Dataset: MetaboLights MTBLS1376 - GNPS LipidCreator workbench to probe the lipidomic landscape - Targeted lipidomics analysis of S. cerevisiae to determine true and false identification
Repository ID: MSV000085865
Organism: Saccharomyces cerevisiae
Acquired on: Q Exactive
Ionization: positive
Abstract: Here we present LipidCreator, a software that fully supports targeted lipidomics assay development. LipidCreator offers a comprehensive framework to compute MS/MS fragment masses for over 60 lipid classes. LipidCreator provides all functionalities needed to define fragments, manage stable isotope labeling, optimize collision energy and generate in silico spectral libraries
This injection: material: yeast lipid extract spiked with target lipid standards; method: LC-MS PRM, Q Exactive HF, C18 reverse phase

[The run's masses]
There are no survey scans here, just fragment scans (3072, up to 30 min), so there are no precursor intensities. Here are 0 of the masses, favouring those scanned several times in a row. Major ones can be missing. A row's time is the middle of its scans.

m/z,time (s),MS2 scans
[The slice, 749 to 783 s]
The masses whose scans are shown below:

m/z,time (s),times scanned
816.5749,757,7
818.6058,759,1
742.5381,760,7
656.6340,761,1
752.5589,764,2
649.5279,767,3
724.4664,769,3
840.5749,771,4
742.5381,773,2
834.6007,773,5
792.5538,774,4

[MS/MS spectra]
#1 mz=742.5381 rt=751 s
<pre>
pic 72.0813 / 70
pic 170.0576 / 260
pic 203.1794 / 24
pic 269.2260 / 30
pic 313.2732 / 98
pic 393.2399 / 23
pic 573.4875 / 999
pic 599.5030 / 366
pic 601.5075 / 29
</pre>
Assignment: Likely formula C41H76NO8P ([M+H]+, ion C41H77NO8P+). Confidence 0.92. Class: Glycerophospholipids.
Annotated peaks: 599.5030: C39H67O4+ | 573.4875: C37H65O4+ | 313.2732: C19H37O3+ | 170.0576: C4H13NO4P+ | 72.0813: C4H10N+

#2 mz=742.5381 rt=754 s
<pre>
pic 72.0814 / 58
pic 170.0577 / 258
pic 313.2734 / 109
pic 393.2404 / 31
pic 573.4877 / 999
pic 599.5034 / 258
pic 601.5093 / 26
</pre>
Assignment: Likely formula C41H76NO8P ([M+H]+, ion C41H77NO8P+). Confidence 0.98.
Annotated peaks: 599.5034: C39H67O4+ | 573.4877: C37H65O4+ | 313.2734: C19H37O3+ | 170.0577: C4H13NO4P+ | 72.0814: C4H10N+
Structure candidates for C41H76NO8P [M+H]+, most likely first: CCCCCC=CCC=CCC=CCCCCC(=O)OCC(COP(=O)(O)OCCN(C)C)OC(=O)CCCCCCCCCCCCCCC: 0.09 | CCCCCC=CCC=CCCCCCCCC(=O)OC(COC(=O)CCCCCCCC=CCCCCCC)COP(=O)(O)OCCN(C)C: 0.06 | CCCCC=CCCCCCCCC(=O)OC(COC(=O)CCCCCCCCCC=CCC=CCCCCC)COP(=O)(O)OCCN(C)C: 0.03 | something else: 0.82

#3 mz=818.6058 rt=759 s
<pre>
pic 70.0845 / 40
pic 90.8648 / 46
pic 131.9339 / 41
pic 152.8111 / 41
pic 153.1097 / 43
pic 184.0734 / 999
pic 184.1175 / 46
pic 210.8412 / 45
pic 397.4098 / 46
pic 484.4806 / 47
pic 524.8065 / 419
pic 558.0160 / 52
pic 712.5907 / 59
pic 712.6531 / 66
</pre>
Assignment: [M+H]+ of PC O-40:7, C48H84NO7P (rule-based lipid annotation).

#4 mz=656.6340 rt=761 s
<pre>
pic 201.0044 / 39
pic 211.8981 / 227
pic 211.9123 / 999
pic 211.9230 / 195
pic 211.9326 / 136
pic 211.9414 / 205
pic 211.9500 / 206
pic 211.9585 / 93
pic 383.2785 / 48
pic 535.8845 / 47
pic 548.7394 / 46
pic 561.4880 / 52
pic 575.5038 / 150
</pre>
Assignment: Likely inorganic or metal-containing ion. Confidence 0.80.

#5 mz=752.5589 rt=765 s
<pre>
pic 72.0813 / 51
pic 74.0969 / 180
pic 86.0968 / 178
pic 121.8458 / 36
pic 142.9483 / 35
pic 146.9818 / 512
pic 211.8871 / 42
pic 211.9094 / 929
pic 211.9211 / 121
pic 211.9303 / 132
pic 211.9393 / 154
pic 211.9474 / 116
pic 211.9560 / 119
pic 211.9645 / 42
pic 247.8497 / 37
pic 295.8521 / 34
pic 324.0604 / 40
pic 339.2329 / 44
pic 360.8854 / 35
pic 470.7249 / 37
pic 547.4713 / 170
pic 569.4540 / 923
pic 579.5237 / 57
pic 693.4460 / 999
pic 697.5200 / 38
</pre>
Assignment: Ion formula probably C43H79NO7P+. This scan alone may not settle the call. Some main peaks are unassigned, so the spectrum may be mixed.

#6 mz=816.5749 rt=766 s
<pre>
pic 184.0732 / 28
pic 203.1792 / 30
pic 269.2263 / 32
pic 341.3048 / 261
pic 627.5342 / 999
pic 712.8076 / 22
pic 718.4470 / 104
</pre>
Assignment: Lipid: PG 38:4 (C44H79O10P, [M+NH4]+).
Annotated peaks: 627.5342: C41H71O4+ | 341.3048: C21H41O3+

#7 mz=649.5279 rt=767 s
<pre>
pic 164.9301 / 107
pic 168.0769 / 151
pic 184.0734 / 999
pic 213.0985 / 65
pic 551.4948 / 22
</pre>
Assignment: Level 3: SM 30:0;O2 | C35H73N2O6P | [M+H]+.

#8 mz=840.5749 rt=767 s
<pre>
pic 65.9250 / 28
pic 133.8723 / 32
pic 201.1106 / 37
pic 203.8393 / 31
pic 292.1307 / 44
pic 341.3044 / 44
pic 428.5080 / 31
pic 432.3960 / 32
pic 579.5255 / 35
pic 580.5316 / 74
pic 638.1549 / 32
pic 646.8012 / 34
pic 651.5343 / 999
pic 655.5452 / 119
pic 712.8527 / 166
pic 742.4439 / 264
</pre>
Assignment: Lipid: PG 40:6 (C46H79O10P, [M+NH4]+).
Annotated peaks: 580.5316: C36H70NO4+ | 341.3044: C21H41O3+ | 292.1307: C12H23NO5P+

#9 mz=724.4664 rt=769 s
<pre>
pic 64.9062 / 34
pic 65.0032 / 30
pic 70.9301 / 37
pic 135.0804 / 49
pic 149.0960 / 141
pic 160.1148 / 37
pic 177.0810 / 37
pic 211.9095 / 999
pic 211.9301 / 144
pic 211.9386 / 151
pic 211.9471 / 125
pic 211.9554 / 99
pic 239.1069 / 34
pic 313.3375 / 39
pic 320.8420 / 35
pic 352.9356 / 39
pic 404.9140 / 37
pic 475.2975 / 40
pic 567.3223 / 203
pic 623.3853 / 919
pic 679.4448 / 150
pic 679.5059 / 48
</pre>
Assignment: Neutral losses: CH3NO to 679.4448. Small ions: 149.0960 C10H13O+.

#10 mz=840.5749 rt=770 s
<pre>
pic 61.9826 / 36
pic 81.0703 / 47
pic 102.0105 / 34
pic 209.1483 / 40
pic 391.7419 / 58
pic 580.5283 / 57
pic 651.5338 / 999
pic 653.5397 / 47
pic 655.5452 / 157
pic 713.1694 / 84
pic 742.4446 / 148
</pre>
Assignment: Lipid: PG 40:6 (C46H79O10P, [M+NH4]+).
Annotated peaks: 81.0703: C6H9+

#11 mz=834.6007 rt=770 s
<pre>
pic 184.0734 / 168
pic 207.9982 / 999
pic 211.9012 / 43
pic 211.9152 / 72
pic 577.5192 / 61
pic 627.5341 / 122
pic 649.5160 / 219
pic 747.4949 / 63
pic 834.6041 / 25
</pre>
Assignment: Ion formula probably C48H85NO8P+. Some main peaks are unassigned, so the spectrum may be mixed.

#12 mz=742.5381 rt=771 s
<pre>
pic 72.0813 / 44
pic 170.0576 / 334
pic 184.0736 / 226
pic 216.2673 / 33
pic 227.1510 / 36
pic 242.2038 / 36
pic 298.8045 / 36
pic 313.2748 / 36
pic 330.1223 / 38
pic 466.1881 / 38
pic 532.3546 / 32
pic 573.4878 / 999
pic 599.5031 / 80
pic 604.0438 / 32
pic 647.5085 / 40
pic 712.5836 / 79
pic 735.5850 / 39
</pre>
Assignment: Likely formula C41H76NO8P ([M+H]+, ion C41H77NO8P+). Confidence 0.95.
Annotated peaks: 599.5031: C39H67O4+ | 573.4878: C37H65O4+ | 170.0576: C4H13NO4P+ | 72.0813: C4H10N+

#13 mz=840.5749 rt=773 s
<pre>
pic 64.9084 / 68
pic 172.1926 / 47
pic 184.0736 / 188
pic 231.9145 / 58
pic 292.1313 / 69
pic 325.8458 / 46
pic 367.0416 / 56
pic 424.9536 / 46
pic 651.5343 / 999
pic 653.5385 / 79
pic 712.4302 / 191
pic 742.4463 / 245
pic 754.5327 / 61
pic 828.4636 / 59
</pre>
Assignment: phosphatidylglycerol (or its isomer BMP); PG 40:6; C46H79O10P; [M+NH4]+.
Annotated peaks: 712.4302: C38H65O10P+• | 292.1313: C12H23NO5P+

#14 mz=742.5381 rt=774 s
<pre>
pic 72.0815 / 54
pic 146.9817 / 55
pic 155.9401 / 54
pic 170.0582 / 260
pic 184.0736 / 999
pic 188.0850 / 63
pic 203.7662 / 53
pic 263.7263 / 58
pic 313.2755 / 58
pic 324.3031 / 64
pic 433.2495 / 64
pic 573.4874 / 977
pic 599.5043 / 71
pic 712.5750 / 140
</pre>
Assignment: Likely formula C41H76NO8P ([M+H]+, ion C41H77NO8P+). Confidence 0.95. Class: Glycerophospholipids.
Annotated peaks: 599.5043: C39H67O4+ | 573.4874: C37H65O4+ | 170.0582: C4H13NO4P+ | 72.0815: C4H10N+

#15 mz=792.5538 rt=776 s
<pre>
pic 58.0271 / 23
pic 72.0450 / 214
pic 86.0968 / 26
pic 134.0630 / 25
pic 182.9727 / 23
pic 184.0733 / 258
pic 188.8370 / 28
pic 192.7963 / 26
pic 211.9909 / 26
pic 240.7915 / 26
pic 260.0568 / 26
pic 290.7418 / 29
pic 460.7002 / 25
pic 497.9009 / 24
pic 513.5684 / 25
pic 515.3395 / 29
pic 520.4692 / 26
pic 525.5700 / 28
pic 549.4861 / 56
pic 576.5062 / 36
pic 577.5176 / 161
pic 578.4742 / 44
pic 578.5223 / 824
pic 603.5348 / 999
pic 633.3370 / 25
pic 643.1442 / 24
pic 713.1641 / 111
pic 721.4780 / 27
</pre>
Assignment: Ion formula probably C45H79NO8P+.
Annotated peaks: 603.5348: C39H71O4+ | 578.4742: C42H60N+ | 72.0450: C3H6NO+

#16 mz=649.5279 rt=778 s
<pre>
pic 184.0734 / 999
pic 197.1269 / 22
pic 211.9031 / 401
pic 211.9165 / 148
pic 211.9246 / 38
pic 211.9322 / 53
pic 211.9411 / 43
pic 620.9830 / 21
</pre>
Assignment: sphingomyelin; SM 30:0;O2; C35H73N2O6P; [M+H]+.

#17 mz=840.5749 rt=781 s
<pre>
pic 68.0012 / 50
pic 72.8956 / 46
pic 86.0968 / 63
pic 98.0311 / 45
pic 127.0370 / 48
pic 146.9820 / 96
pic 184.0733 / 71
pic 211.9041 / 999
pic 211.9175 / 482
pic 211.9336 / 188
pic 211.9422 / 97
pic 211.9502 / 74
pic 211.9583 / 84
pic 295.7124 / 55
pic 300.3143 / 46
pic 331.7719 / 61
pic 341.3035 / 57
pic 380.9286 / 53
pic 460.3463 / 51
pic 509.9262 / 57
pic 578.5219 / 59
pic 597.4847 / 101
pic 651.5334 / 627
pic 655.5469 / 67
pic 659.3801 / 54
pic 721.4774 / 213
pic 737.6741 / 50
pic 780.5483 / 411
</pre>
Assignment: Ion formula probably C46H83NO10P+.

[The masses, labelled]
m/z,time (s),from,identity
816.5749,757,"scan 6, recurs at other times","PG 38:4 or its isomer BMP, C44H79O10P [M+NH4]+ (perhaps background, or a peak's tail)"
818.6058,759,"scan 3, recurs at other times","PC O-40:7, C48H84NO7P [M+H]+ (perhaps background, or a peak's tail)"
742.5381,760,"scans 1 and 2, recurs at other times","probably C41H76NO8P [M+H]+ (perhaps background, or a peak's tail)"
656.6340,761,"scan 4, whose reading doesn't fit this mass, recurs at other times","unknown (perhaps background, or a peak's tail)"
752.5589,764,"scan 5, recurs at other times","tentatively C43H79NO7P+ (the spectrum may be mixed) (perhaps background, or a peak's tail)"
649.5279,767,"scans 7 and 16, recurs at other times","SM 30:0;O2, C35H73N2O6P [M+H]+ (perhaps background, or a peak's tail)"
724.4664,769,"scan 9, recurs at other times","unknown (perhaps background, or a peak's tail)"
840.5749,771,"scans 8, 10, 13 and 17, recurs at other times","PG 40:6 or its isomer BMP, C46H79O10P [M+NH4]+ (perhaps background, or a peak's tail)"
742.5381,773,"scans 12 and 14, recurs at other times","probably C41H76NO8P [M+H]+ (perhaps background, or a peak's tail)"
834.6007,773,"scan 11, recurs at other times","tentatively C48H85NO8P+ (the spectrum may be mixed) (perhaps background, or a peak's tail)"
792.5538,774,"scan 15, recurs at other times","tentatively C45H79NO8P+ (perhaps background, or a peak's tail)"